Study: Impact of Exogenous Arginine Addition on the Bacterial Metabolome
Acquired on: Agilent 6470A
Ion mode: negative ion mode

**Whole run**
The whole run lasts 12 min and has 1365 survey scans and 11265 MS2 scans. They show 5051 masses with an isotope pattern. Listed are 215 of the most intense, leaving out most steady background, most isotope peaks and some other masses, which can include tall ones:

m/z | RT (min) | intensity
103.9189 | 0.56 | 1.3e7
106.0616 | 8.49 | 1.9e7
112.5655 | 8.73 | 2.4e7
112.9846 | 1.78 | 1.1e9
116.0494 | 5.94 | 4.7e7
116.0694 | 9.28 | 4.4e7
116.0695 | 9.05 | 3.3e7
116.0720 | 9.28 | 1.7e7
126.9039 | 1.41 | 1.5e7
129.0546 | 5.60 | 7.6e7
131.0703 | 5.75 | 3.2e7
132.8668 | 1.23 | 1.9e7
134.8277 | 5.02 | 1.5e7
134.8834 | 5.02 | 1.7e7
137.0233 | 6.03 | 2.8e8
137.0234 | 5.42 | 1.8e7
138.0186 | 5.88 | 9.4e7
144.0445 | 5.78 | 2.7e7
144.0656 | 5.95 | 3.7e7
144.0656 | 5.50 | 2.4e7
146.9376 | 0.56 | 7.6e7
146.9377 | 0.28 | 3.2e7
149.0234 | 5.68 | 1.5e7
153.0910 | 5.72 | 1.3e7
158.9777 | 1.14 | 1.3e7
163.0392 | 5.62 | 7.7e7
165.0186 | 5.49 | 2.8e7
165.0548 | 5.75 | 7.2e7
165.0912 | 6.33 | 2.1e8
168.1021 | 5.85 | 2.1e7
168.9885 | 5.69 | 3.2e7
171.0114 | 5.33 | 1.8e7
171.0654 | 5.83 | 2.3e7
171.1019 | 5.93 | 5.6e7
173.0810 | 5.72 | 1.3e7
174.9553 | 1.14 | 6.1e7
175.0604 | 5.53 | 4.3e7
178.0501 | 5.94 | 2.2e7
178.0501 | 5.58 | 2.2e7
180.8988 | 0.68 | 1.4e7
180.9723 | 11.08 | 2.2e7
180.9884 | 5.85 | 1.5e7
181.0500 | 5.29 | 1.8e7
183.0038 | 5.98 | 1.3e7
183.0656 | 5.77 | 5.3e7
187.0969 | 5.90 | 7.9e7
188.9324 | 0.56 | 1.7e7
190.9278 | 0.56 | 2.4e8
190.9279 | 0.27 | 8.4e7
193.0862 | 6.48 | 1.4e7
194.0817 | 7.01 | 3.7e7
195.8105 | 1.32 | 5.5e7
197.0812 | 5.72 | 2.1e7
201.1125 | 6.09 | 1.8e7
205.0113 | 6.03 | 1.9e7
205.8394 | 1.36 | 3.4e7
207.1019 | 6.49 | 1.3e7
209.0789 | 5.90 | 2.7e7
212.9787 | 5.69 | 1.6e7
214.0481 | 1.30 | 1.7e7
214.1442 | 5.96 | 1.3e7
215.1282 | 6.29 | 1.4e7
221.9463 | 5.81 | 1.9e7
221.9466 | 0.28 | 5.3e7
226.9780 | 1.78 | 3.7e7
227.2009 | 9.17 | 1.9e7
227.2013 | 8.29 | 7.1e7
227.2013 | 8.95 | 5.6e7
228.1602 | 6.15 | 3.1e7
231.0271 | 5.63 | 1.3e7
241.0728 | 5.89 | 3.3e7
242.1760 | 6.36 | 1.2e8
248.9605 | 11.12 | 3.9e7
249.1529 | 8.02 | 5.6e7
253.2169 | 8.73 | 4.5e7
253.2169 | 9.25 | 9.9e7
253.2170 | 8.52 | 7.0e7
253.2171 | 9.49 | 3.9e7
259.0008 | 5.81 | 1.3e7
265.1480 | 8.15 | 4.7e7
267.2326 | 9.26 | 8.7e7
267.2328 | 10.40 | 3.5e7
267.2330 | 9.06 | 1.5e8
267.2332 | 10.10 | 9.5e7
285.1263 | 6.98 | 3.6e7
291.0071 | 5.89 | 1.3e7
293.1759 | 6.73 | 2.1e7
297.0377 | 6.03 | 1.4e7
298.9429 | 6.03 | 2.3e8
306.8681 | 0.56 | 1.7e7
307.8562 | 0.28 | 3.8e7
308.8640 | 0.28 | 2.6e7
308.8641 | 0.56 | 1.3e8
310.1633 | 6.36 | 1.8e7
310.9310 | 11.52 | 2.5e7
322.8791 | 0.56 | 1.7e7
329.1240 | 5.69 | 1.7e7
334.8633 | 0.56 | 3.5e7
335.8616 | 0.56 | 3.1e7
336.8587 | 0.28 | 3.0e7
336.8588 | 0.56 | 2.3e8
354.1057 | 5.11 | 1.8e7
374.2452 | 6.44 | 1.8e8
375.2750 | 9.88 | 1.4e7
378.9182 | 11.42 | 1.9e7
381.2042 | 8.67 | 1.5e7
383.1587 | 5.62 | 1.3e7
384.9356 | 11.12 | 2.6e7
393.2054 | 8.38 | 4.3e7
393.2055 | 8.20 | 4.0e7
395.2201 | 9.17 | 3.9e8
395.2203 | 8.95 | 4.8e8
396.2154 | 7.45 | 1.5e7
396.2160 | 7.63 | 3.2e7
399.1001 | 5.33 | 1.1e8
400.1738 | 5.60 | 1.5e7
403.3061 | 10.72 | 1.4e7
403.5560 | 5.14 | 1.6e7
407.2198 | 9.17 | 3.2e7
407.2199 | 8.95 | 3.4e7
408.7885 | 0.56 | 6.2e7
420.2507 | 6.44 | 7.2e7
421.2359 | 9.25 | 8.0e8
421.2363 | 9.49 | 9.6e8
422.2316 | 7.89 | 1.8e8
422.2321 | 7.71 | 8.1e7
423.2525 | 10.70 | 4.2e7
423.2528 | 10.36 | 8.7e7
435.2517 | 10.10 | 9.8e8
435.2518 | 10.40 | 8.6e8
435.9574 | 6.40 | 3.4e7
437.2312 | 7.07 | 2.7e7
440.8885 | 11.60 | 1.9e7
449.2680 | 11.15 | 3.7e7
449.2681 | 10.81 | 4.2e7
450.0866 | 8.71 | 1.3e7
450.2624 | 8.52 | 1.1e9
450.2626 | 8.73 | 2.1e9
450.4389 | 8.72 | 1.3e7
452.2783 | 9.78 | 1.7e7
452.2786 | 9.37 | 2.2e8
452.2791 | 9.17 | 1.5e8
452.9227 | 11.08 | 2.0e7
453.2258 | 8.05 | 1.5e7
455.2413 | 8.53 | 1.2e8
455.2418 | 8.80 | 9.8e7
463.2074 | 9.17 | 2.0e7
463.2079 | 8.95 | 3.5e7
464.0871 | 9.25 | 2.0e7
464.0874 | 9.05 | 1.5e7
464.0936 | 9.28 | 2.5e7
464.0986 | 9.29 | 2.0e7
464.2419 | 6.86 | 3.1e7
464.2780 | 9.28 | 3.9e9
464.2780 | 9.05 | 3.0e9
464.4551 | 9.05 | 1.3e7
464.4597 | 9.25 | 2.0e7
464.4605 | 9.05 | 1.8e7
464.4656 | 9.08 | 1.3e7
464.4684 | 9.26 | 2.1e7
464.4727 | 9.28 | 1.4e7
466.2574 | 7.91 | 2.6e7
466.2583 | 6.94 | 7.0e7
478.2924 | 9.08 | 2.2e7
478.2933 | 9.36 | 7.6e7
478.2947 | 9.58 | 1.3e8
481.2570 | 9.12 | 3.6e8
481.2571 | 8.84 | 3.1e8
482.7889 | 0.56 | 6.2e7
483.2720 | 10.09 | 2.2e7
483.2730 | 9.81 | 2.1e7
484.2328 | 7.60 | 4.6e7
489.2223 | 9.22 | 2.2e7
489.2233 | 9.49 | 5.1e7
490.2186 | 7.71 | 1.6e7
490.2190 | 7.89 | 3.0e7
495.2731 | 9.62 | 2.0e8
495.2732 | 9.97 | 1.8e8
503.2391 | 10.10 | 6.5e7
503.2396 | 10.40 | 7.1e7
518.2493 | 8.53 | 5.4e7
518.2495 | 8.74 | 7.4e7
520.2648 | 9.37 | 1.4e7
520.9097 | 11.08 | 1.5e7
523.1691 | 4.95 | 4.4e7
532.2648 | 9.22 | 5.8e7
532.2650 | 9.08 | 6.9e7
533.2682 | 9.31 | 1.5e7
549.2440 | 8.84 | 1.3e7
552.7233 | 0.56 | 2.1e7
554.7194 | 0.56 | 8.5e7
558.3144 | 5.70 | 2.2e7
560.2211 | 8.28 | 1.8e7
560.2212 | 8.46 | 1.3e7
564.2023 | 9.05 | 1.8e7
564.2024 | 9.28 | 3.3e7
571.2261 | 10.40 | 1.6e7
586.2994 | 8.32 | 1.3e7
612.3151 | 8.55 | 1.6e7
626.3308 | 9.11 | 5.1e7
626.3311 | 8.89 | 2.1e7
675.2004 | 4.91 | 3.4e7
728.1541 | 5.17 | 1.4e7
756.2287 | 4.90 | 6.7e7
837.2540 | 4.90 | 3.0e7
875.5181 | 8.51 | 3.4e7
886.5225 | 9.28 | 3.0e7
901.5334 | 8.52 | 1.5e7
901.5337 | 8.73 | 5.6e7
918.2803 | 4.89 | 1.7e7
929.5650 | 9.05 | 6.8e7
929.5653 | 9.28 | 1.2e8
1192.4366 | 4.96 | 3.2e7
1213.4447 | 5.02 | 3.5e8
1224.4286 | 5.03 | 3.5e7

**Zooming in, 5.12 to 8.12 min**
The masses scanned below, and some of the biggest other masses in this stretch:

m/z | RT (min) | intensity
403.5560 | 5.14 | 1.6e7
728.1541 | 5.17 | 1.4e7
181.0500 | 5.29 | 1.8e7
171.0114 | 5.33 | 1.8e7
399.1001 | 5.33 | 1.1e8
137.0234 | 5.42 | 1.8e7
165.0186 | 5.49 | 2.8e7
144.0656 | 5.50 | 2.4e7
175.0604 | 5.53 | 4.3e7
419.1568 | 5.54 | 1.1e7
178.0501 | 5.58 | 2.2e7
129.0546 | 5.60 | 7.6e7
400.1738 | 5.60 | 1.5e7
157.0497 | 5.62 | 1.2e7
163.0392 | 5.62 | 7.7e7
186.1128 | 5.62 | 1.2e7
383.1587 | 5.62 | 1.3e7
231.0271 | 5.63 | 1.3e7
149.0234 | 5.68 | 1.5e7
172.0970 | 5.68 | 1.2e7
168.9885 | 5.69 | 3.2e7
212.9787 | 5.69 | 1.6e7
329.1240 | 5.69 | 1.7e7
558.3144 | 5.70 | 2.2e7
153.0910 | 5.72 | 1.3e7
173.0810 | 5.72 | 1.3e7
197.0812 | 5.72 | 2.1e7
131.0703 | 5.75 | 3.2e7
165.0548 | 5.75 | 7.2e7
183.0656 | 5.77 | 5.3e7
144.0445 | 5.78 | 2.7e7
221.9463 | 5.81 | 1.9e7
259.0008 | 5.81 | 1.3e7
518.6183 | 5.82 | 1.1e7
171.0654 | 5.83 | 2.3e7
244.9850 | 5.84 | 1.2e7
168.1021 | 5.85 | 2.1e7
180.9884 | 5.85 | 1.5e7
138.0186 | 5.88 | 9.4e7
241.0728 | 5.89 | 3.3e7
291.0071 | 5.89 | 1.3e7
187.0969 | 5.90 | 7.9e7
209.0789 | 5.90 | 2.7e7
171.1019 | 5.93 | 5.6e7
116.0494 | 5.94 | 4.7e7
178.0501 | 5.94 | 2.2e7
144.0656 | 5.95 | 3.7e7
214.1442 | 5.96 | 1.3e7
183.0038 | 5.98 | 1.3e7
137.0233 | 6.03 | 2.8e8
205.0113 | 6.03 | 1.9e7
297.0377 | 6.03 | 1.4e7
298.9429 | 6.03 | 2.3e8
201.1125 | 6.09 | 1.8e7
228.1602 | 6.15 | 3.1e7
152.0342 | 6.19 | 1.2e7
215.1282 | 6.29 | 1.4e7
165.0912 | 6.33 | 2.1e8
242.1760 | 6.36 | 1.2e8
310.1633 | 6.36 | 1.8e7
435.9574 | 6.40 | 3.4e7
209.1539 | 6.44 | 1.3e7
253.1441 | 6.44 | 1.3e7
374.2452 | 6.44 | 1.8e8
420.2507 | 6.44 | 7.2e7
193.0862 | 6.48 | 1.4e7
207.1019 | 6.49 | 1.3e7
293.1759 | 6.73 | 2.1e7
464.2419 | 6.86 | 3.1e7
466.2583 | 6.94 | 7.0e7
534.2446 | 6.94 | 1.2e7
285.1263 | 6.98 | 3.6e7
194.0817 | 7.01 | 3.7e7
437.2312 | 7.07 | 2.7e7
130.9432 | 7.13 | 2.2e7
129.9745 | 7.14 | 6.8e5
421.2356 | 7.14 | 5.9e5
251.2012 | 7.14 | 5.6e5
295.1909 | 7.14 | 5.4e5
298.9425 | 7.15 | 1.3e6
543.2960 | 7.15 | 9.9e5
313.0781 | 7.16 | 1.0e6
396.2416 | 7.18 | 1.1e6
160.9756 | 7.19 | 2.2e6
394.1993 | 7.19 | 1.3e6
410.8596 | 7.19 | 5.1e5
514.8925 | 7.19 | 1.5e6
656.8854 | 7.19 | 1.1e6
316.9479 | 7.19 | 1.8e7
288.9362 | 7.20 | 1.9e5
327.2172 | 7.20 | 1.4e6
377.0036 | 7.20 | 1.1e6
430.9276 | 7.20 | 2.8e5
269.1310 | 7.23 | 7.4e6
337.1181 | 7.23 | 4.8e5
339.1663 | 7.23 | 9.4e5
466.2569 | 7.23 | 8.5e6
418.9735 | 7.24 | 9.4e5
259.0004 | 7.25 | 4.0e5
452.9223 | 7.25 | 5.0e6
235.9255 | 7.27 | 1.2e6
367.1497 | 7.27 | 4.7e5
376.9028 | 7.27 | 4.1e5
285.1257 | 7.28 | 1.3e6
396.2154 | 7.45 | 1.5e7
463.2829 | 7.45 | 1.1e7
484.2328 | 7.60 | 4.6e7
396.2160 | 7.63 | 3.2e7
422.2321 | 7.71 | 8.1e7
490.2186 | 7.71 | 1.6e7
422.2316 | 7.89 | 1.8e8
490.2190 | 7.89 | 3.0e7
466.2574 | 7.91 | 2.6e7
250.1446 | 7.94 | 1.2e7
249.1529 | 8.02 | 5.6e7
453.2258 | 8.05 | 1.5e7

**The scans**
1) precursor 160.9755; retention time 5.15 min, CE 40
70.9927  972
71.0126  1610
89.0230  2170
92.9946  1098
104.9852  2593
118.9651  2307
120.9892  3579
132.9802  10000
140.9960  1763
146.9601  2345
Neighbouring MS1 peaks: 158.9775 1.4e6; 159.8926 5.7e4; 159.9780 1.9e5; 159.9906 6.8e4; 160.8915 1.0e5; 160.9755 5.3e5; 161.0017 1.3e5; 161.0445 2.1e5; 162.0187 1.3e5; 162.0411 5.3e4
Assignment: Precursor loses CO to 132.9802. The spectrum may be mixed.

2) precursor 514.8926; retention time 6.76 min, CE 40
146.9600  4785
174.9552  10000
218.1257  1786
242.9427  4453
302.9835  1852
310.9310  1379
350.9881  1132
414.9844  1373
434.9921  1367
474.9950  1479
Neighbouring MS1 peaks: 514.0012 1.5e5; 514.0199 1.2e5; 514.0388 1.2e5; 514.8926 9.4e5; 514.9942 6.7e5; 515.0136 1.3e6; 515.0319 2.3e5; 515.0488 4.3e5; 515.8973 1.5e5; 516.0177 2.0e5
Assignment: Likely inorganic or metal-containing ion. A better scan would help confirm this. (p = 0.78) The spectrum may be mixed.

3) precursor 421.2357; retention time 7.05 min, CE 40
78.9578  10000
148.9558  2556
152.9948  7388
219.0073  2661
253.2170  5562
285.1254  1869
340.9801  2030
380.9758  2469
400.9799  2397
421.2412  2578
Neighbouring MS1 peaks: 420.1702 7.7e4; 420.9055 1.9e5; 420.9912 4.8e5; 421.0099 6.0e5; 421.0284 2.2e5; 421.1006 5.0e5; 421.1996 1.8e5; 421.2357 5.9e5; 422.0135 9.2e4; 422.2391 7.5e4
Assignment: Likely the lipid LPA 17:1 (C20H39O7P, [M-H]-). (p = 0.77) The spectrum may be mixed.
Assigned peaks: 253.2170 C16H29O2- | 152.9948 C3H6O5P- | 78.9578 O3P-

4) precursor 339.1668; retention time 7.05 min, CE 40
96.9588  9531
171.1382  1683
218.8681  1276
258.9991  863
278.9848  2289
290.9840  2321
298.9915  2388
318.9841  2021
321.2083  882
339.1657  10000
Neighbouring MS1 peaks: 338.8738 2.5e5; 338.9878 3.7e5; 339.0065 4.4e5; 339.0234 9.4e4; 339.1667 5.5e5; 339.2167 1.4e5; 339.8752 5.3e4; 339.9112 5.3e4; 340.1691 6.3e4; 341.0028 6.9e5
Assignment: Likely formula C15H32O4S2 ([M-H]-, ion C15H31O4S2-). A better scan would help confirm this. (p = 0.75) The spectrum may be mixed.
Structure candidates for C15H32O4S2 [M-H]-, most likely first: CCCCCCCCCCCCSCCCOS(=O)(=O)O (in silico) 0.14 | none of these 0.86
Assigned peaks: 339.1657 precursor | 171.1382 C10H19O2- | 96.9588 HO4S-

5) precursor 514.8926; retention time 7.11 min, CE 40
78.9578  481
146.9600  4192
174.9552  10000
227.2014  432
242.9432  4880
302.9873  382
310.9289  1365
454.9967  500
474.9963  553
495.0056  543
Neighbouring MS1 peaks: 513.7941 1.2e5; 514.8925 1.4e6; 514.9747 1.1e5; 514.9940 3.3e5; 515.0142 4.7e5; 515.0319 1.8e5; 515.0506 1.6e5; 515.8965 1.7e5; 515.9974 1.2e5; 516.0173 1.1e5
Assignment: Likely inorganic or metal-containing ion. A better scan would help confirm this. (p = 0.78)

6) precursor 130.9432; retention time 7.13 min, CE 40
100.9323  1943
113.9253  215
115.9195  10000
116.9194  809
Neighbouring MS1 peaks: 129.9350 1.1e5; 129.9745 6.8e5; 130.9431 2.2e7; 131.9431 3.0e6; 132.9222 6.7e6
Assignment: Likely inorganic or metal-containing ion. (p = 0.80)

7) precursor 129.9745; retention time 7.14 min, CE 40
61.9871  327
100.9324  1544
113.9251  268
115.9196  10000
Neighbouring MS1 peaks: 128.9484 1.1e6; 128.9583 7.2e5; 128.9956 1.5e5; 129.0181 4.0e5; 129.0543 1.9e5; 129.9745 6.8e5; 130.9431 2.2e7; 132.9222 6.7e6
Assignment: Likely inorganic or metal-containing ion. (p = 0.80)

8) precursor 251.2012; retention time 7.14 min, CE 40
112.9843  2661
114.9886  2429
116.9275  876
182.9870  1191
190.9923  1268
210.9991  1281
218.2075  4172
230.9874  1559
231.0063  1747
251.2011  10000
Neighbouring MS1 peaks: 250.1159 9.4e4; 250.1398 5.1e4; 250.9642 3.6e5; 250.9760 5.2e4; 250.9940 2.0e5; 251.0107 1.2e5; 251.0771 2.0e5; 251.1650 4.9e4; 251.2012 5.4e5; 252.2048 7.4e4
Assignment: The ion is C16H27O2-. This ion alone may not settle the call. Some main peaks are unassigned, so the spectrum may be mixed. The spectrum may be mixed.

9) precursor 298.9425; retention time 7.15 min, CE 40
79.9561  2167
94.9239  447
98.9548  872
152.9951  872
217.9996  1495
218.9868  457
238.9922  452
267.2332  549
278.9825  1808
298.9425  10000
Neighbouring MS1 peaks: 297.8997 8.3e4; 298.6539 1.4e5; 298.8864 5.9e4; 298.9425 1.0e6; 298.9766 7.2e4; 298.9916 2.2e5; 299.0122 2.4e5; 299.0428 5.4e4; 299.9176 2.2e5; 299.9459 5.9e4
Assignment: Likely inorganic or metal-containing ion. A better scan would help confirm this. (p = 0.78)

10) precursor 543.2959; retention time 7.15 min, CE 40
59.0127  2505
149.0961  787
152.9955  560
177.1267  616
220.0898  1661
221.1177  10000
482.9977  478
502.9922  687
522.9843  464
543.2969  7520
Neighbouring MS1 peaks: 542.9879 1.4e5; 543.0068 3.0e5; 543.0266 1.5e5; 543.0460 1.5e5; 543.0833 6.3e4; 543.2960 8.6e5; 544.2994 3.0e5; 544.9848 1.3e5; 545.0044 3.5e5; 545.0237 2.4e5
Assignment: Candidate ion formulas, none certain: C31H43O8- 0.64. Top candidate: [M-H]- of C31H44O8. Under C31H43O8-: fragment formulas: 221.1177 C13H17O3-, 177.1267 C12H17O-, 149.0961 C10H13O-, 59.0127 C2H3O2-.

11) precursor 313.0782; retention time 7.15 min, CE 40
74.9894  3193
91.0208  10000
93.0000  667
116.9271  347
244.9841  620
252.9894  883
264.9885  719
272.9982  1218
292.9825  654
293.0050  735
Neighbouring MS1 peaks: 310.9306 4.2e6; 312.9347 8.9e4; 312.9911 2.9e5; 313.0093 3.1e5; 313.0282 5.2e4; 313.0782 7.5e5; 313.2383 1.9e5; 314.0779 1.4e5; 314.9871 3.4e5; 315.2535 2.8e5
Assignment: Candidate ion formulas, none certain: C14H18ClN2O2S- 0.31. The spectrum may be mixed.

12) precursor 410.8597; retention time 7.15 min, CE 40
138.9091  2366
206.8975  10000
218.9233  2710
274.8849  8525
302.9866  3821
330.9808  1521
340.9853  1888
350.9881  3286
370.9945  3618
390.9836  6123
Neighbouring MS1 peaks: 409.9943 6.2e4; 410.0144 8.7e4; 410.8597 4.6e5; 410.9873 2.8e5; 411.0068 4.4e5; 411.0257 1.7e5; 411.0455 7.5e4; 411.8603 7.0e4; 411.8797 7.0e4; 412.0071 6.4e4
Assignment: Likely inorganic or metal-containing ion. (p = 0.80) The spectrum may be mixed.

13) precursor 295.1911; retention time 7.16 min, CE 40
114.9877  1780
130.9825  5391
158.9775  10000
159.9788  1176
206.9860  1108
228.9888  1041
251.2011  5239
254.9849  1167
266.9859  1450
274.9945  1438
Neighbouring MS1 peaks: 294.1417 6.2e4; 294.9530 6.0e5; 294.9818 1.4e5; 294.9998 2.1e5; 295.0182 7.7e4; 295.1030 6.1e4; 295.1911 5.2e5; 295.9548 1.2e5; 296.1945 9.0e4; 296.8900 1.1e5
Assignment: Tentative composition C17H27O4-. Some main peaks are unassigned, so the spectrum may be mixed. The spectrum may be mixed.

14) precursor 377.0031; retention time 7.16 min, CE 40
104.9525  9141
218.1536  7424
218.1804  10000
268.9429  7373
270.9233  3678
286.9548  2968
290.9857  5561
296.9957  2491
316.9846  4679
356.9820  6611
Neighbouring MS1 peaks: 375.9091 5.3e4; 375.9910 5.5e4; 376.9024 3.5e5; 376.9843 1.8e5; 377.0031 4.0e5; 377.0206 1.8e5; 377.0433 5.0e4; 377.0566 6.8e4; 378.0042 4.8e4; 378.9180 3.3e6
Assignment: Likely inorganic or metal-containing ion. (p = 0.80) The spectrum may be mixed.

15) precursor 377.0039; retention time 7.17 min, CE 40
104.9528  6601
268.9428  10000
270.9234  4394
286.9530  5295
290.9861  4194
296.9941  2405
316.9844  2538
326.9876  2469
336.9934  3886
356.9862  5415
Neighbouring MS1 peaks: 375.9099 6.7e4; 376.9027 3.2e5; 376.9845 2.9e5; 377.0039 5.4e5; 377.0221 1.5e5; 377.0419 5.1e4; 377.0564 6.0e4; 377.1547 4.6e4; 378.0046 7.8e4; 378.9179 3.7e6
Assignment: Likely inorganic or metal-containing ion. (p = 0.80) The spectrum may be mixed.

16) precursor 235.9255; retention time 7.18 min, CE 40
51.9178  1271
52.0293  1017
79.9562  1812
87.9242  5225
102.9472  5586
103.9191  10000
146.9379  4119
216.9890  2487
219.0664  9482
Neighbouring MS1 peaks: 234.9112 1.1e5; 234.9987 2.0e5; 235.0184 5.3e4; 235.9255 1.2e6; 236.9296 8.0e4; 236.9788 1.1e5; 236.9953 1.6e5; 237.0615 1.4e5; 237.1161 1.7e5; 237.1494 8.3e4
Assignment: Likely inorganic or metal-containing ion. (p = 0.80)

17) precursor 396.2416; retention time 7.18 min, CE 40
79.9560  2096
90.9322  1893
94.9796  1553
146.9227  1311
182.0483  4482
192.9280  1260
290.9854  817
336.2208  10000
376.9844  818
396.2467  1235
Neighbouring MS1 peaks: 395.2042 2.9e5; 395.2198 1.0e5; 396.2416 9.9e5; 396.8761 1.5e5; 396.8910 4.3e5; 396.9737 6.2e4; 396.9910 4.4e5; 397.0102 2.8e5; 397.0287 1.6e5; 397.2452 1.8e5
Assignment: Precursor loses C2H4O2 to 336.2208. Candidate ion formulas, none certain: C18H38NO6S- 0.21. The spectrum may be mixed.

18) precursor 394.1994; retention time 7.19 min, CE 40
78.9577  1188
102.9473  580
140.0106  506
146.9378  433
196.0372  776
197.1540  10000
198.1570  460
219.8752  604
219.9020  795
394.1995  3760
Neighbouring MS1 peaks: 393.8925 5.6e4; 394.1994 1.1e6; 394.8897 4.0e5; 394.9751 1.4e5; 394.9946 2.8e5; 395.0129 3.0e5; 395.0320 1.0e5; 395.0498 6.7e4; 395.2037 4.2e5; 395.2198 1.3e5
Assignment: [M-H]- of LPE 12:1, C17H34NO7P (rule-based lipid annotation). Double-bond position and branching are not determined.
Assigned peaks: 394.1995 precursor | 197.1540 C12H21O2- | 196.0372 C5H11NO5P- | 140.0106 C2H7NO4P- | 78.9577 O3P-

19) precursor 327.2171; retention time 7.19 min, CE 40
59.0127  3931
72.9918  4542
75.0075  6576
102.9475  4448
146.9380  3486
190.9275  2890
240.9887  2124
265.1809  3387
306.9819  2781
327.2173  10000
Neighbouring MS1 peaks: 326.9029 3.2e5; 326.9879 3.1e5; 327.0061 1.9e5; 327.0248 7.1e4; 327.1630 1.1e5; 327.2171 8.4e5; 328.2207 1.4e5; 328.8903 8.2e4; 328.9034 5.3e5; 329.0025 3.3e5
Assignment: Tentative composition C18H31O5-. The spectrum may be mixed.

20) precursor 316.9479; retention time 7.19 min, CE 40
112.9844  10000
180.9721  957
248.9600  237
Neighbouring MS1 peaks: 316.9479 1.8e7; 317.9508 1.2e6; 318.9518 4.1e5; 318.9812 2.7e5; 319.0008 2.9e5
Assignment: Reads as salt cluster ion (C5HO6F6Na2-). (p = 0.95)

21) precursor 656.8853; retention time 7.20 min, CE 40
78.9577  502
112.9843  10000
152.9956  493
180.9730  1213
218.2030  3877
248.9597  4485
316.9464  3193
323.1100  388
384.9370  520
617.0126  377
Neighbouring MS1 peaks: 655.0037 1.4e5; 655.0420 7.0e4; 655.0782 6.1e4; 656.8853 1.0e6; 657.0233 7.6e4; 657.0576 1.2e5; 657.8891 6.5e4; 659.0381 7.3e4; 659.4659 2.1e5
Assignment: Likely inorganic or metal-containing ion. (p = 0.80)

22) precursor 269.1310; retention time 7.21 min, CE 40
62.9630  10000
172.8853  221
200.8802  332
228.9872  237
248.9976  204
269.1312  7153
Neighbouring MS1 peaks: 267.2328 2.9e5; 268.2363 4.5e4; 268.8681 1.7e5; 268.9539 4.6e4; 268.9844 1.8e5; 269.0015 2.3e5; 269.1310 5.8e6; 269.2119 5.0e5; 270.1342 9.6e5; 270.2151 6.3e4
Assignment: Tentative composition C14H22O3P-. (p = 0.57).
Structure candidates for C14H23O3P [M-H]-, most likely first: (2,4-ditert-butylphenyl) dihydrogen phosphite, CC(C)(C)c1ccc(OP(O)O)c(C(C)(C)C)c1 0.07 | 8-phenyloctyl dihydrogen phosphite, OP(O)OCCCCCCCCc1ccccc1 0.04 | (3,4-ditert-butylphenyl) dihydrogen phosphite, CC(C)(C)c1ccc(OP(O)O)cc1C(C)(C)C 0.03 | (2,6-ditert-butylphenyl) dihydrogen phosphite, CC(C)(C)c1cccc(C(C)(C)C)c1OP(O)O 0.03 | none of these 0.83

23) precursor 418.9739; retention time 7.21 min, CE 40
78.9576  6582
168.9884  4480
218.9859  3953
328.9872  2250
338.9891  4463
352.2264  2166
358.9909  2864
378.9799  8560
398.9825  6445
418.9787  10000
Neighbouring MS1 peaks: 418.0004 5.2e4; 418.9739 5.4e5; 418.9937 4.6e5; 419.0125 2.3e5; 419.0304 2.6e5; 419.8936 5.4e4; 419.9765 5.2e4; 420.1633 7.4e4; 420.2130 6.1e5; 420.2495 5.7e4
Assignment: Likely inorganic or metal-containing ion. (p = 0.80) The spectrum may be mixed.

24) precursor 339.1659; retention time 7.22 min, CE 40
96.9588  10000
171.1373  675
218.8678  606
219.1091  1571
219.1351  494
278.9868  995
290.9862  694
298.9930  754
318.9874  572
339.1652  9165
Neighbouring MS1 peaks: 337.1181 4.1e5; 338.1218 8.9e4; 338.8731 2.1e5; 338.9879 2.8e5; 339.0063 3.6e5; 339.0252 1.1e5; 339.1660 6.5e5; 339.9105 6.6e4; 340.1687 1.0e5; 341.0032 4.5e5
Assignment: Likely formula C15H32O4S2 ([M-H]-, ion C15H31O4S2-). (p = 0.77) The spectrum may be mixed.
Structure candidates for C15H32O4S2 [M-H]-, most likely first: CCCCCCCCCCCCSCCCOS(=O)(=O)O (in silico) 0.19 | none of these 0.81
Assigned peaks: 339.1652 precursor | 171.1373 C10H19O2- | 96.9588 HO4S-

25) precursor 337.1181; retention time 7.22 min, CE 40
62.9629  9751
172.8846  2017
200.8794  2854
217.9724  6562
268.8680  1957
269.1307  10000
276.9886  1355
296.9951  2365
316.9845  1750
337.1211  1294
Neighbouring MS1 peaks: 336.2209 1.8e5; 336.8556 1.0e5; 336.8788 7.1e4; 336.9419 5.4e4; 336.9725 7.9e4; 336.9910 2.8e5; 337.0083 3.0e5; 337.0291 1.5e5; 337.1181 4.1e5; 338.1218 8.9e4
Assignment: Tentative composition C15H23NaO5P-. This ion alone may not settle the call. (p = 0.63) The spectrum may be mixed.
Assigned peaks: 337.1211 precursor | 269.1307 C14H22O3P- (CHNaO2 lost)

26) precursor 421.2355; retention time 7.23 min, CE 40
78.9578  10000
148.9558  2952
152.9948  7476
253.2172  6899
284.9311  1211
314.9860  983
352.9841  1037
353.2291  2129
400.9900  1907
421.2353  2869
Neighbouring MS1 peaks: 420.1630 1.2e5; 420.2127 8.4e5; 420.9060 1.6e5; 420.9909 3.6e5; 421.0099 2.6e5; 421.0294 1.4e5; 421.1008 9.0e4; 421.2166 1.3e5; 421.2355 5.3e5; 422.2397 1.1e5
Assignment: Likely the lipid LPA 17:1 (C20H39O7P, [M-H]-). (p = 0.78) The spectrum may be mixed.
Assigned peaks: 421.2353 precursor | 253.2172 C16H29O2- | 152.9948 C3H6O5P- | 78.9578 O3P-

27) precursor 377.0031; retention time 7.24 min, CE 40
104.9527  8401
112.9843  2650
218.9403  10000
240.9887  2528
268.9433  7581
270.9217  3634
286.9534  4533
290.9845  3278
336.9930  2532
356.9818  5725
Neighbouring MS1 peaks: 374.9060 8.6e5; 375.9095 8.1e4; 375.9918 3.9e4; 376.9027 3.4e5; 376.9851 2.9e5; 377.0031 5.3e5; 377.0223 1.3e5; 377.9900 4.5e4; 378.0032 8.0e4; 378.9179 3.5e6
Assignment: Likely inorganic or metal-containing ion. (p = 0.80) The spectrum may be mixed.

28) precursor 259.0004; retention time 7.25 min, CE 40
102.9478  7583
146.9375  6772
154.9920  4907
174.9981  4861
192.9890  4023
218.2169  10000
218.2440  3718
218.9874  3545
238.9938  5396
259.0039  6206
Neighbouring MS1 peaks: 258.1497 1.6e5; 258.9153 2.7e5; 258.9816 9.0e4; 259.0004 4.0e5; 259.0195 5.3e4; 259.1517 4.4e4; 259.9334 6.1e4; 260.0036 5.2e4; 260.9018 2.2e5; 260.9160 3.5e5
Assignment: Reads as copper adduct ion (CuC6H11N3O3Na-). (p = 0.67) The spectrum may be mixed.

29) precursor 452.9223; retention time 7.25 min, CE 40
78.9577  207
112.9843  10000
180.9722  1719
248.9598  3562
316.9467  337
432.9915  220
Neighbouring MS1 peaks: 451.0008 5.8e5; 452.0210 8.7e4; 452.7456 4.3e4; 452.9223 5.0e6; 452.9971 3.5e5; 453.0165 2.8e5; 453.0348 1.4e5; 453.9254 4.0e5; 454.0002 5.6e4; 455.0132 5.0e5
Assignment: Likely inorganic or metal-containing ion. (p = 0.80)

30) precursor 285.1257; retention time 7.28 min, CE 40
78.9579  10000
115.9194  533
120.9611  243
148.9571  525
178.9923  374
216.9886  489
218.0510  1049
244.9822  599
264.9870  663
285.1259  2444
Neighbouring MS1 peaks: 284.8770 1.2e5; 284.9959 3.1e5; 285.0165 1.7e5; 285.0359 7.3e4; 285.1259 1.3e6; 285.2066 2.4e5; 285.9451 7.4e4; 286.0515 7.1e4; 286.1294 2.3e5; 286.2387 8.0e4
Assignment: Likely formula C14H23O4P ([M-H]-, ion C14H22O4P-). (p = 0.75).
Structure candidates for C14H23O4P [M-H]-, most likely first: (4-octylphenyl) dihydrogen phosphate, CCCCCCCCc1ccc(OP(=O)(O)O)cc1 0.09 | (2,4-ditert-butylphenyl) dihydrogen phosphate, CC(C)(C)c1ccc(OP(=O)(O)O)c(C(C)(C)C)c1 0.07 | none of these 0.84
Assigned peaks: 285.1259 precursor | 78.9579 O3P-

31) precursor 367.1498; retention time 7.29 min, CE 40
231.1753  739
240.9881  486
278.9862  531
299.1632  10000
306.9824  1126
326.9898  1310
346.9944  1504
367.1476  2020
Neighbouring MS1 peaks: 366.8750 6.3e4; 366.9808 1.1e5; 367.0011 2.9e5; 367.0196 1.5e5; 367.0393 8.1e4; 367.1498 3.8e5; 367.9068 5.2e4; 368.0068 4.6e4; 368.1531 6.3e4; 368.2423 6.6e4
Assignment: Tentative composition C20H24NaO5-. This ion alone may not settle the call. (p = 0.77) The spectrum may be mixed.
Assigned peaks: 367.1476 precursor | 231.1753 C16H23O-

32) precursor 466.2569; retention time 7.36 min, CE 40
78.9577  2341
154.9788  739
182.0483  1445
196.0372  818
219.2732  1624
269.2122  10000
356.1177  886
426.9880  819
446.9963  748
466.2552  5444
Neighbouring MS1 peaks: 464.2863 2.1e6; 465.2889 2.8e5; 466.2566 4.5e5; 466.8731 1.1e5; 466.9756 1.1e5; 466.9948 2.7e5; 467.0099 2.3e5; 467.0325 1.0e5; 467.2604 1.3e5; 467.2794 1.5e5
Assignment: Tentative composition C21H41NO8P-. A better scan would help confirm this. (p = 0.80) The spectrum may be mixed.
Assigned peaks: 466.2552 precursor | 269.2122 C16H29O3- | 196.0372 C5H11NO5P- | 78.9577 O3P-

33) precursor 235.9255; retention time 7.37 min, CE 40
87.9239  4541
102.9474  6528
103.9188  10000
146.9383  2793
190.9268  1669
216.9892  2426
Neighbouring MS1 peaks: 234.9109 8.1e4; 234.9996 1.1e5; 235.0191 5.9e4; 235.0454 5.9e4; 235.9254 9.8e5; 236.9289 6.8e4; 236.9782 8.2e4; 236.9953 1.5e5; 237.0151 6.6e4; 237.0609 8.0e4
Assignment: Likely inorganic or metal-containing ion. (p = 0.80)

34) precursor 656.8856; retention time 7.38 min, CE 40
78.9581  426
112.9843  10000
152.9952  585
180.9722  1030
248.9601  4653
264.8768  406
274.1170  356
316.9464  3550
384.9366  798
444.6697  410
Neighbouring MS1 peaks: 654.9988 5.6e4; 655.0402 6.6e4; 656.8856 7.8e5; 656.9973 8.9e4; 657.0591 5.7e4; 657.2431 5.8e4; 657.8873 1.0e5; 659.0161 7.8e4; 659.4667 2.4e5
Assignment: Likely inorganic or metal-containing ion. (p = 0.80)

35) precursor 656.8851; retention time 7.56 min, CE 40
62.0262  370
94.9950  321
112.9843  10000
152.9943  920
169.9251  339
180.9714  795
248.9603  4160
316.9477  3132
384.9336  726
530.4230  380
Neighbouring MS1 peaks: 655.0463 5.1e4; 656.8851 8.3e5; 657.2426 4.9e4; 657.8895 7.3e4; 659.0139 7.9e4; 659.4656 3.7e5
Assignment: Likely inorganic or metal-containing ion. (p = 0.80)

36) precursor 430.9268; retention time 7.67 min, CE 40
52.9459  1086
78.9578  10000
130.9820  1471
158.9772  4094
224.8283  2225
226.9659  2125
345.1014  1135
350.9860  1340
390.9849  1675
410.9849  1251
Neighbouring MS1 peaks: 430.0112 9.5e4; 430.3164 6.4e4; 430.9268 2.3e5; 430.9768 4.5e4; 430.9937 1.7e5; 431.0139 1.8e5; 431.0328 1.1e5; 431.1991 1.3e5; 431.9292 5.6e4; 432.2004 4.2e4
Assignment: Likely inorganic or metal-containing ion. (p = 0.65) The spectrum may be mixed.

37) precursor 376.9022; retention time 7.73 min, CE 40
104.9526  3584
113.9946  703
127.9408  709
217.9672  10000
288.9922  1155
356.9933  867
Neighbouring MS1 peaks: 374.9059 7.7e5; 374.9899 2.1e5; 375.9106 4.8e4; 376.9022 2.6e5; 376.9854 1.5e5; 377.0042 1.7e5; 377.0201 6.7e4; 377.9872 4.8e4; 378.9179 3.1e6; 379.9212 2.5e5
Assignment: Likely inorganic or metal-containing ion. (p = 0.65) The spectrum may be mixed.

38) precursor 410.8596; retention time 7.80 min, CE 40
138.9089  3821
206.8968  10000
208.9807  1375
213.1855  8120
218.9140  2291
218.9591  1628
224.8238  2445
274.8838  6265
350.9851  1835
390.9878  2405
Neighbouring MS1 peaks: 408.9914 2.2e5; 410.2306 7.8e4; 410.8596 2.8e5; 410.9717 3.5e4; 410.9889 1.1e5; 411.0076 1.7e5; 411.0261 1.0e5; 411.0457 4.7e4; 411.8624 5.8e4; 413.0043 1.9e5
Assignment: Likely inorganic or metal-containing ion. (p = 0.80) The spectrum may be mixed.

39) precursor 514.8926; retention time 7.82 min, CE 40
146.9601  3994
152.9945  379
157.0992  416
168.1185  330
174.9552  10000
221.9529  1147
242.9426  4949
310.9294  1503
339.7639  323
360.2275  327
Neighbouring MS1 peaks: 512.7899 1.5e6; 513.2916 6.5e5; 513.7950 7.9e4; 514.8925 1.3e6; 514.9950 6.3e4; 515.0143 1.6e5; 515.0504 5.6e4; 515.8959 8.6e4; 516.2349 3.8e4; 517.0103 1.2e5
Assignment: Likely inorganic or metal-containing ion. A better scan would help confirm this. (p = 0.78)

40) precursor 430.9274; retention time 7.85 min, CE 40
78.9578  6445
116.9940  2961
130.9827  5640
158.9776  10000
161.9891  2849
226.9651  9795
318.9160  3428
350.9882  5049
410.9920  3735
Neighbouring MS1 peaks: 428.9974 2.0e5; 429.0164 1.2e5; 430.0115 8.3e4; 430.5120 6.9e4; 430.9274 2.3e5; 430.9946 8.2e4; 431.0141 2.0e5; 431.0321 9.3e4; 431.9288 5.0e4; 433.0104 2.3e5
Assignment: Likely inorganic or metal-containing ion. (p = 0.80) The spectrum may be mixed.

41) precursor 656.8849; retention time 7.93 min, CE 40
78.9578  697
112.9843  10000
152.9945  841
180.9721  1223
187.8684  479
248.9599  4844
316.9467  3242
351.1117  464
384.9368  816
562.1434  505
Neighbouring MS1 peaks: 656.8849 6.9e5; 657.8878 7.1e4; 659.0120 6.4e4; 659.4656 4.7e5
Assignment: Likely inorganic or metal-containing ion. (p = 0.80)

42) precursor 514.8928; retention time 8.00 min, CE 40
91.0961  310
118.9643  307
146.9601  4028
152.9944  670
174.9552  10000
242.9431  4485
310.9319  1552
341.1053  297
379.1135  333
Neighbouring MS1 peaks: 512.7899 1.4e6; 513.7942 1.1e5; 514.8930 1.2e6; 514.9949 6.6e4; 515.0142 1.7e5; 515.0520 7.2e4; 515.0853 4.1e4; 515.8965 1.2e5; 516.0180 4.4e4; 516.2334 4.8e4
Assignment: Likely inorganic or metal-containing ion. A better scan would help confirm this. (p = 0.78)

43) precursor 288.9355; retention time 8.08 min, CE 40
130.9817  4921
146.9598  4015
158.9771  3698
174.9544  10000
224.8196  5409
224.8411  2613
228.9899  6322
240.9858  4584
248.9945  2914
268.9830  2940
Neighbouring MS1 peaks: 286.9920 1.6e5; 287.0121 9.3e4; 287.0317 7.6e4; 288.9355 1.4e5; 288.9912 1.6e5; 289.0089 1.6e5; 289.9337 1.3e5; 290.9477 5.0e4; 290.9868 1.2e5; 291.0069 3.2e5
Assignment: Likely inorganic or metal-containing ion. (p = 0.65) The spectrum may be mixed.

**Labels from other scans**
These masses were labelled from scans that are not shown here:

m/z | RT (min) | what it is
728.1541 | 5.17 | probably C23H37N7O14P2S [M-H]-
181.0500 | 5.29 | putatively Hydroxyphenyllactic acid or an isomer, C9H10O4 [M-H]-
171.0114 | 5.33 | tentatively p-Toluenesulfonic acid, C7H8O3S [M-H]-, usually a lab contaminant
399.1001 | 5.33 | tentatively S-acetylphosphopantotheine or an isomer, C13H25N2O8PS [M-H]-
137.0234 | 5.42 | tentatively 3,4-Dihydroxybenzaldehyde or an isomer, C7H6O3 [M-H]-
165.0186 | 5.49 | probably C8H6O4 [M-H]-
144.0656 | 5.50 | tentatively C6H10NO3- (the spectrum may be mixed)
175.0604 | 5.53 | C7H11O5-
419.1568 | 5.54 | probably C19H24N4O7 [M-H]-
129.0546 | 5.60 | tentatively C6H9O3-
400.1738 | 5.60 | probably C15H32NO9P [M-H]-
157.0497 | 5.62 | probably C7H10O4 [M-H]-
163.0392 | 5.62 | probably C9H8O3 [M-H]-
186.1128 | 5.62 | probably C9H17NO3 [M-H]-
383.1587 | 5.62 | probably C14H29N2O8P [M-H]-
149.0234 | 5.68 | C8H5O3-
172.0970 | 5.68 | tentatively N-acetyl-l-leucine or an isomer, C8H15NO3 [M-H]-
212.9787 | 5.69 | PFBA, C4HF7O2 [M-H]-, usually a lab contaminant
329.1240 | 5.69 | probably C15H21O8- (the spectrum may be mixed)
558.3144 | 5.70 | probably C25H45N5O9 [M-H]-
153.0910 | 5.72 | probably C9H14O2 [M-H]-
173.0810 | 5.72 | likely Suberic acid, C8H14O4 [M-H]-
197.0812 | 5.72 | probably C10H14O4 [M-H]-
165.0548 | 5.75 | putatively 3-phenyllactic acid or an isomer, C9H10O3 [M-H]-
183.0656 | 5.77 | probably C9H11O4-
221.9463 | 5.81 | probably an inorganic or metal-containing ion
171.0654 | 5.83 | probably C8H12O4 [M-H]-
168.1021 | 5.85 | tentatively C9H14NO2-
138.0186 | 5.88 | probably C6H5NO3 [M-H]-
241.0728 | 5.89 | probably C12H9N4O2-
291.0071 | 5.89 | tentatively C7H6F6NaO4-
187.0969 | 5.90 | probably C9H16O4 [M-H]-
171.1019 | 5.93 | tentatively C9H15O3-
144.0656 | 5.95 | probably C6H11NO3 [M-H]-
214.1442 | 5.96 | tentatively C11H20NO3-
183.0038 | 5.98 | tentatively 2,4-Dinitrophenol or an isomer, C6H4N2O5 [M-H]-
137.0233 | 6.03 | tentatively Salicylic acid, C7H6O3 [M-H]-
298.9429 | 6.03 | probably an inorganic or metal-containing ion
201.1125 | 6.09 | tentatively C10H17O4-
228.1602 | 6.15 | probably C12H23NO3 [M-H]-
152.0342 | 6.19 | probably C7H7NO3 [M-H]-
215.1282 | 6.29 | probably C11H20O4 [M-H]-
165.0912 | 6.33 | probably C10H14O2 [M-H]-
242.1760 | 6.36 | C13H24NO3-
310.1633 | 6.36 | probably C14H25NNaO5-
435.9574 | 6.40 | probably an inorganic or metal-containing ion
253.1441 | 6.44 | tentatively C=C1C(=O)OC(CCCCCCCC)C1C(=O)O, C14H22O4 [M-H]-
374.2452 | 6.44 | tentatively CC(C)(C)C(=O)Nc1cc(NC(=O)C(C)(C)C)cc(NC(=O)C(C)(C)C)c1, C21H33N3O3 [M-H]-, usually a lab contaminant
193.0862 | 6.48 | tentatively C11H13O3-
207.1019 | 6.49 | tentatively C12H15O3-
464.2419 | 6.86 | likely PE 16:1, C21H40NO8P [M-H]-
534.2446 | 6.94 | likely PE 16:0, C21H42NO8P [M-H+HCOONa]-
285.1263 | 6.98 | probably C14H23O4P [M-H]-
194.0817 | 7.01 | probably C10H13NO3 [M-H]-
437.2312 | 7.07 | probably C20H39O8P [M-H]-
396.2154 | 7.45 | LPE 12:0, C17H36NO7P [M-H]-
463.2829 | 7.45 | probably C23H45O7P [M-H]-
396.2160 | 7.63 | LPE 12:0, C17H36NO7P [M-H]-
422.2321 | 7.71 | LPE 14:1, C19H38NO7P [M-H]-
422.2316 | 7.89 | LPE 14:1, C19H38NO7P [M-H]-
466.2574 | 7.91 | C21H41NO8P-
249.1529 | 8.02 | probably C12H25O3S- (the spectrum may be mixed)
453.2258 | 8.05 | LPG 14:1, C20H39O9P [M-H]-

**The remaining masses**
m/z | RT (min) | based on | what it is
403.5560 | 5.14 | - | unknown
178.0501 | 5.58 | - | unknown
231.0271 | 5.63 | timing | probably [M-H+HCOONa]- of the molecule that gives 163.0392 (C9H8O3)
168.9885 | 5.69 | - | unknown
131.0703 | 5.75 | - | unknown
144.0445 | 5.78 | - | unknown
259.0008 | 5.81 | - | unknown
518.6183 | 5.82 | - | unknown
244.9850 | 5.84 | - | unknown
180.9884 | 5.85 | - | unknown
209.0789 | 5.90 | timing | probably [M+Na-2H]- of the molecule that gives 187.0969 (C9H16O4)
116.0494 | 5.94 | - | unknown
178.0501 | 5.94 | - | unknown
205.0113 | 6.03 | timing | probably [M-H+HCOONa]- of the molecule that gives 137.0233 (tentatively Salicylic acid)
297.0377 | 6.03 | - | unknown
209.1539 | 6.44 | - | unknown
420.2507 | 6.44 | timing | probably [M+HCOO]- of the molecule that gives 374.2452 (C21H33N3O3), usually a lab contaminant
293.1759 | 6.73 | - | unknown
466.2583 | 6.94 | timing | probably [M-H]- of the molecule that gives 534.2446 (likely PE 16:0)
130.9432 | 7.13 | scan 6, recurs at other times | probably an inorganic or metal-containing ion (perhaps background, or a peak's tail)
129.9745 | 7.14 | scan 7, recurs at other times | probably an inorganic or metal-containing ion (perhaps background, or a peak's tail)
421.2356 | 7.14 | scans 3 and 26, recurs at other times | likely LPA 17:1, C20H39O7P [M-H]- (the spectrum may be mixed) (perhaps background, or a peak's tail)
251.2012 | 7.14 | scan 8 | probably C16H27O2- (the spectrum may be mixed)
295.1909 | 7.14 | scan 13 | tentatively C17H27O4- (the spectrum may be mixed)
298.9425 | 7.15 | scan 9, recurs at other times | probably an inorganic or metal-containing ion (perhaps background, or a peak's tail)
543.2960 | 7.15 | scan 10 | unknown
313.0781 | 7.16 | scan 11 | unknown
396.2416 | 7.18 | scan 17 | unknown
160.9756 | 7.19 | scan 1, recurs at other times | unknown (perhaps background, or a peak's tail)
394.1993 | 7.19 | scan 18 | LPE 12:1, C17H34NO7P [M-H]-
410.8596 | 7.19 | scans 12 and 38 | probably an inorganic or metal-containing ion
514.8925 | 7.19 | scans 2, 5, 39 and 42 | probably an inorganic or metal-containing ion
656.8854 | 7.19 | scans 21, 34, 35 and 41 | probably an inorganic or metal-containing ion
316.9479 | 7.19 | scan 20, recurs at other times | probably a salt cluster ion (perhaps background, or a peak's tail)
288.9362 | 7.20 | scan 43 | probably an inorganic or metal-containing ion
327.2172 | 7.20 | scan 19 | tentatively C18H31O5- (the spectrum may be mixed)
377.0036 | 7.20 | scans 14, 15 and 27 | probably an inorganic or metal-containing ion
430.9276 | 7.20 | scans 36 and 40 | probably an inorganic or metal-containing ion
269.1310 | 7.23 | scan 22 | tentatively C14H22O3P-
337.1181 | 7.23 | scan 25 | tentatively C15H23NaO5P- (the spectrum may be mixed)
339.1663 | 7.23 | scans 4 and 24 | probably C15H32O4S2 [M-H]- (the spectrum may be mixed)
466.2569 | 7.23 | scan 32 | tentatively C21H41NO8P- (the spectrum may be mixed)
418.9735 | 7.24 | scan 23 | probably an inorganic or metal-containing ion
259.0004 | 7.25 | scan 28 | probably a copper adduct ion
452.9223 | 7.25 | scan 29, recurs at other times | probably an inorganic or metal-containing ion (perhaps background, or a peak's tail)
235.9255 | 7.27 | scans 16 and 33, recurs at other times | probably an inorganic or metal-containing ion (perhaps background, or a peak's tail)
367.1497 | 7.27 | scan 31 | tentatively C20H24NaO5- (the spectrum may be mixed)
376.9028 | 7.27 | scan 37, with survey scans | probably an isotope peak of 374.9060
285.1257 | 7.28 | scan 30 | probably C14H23O4P [M-H]-
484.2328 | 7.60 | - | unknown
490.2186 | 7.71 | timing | probably [M-H+HCOONa]- of the molecule that gives 422.2321 (LPE 14:1)
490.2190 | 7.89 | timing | probably [M-H+HCOONa]- of the molecule that gives 422.2316 (LPE 14:1)
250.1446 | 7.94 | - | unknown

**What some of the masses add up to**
- At 5.62 min, 2 masses probably come from one molecule, C9H8O3: 163.0392 [M-H]- and 231.0271 [M-H+HCOONa]-.
- At 5.90 min, 2 masses probably come from one molecule, C9H16O4: 187.0969 [M-H]- and 209.0789 [M+Na-2H]-.
- At 6.03 min, 2 masses probably come from one molecule, tentatively Salicylic acid (C7H6O3): 137.0233 [M-H]- and 205.0113 [M-H+HCOONa]-.
- At 6.44 min, 2 masses probably come from one molecule, tentatively CC(C)(C)C(=O)Nc1cc(NC(=O)C(C)(C)C)cc(NC(=O)C(C)(C)C)c1 (C21H33N3O3), usually a lab contaminant: 374.2452 [M-H]- and 420.2507 [M+HCOO]-.
- At 6.94 min, 2 masses probably come from one molecule, likely PE 16:0 (C21H42NO8P): 534.2446 [M-H+HCOONa]- and 466.2583 [M-H]-.
- At 7.71 min, 2 masses probably come from one molecule, LPE 14:1 (C19H38NO7P): 422.2321 [M-H]- and 490.2186 [M-H+HCOONa]-.
- At 7.89 min, 2 masses probably come from one molecule, LPE 14:1 (C19H38NO7P): 422.2316 [M-H]- and 490.2190 [M-H+HCOONa]-.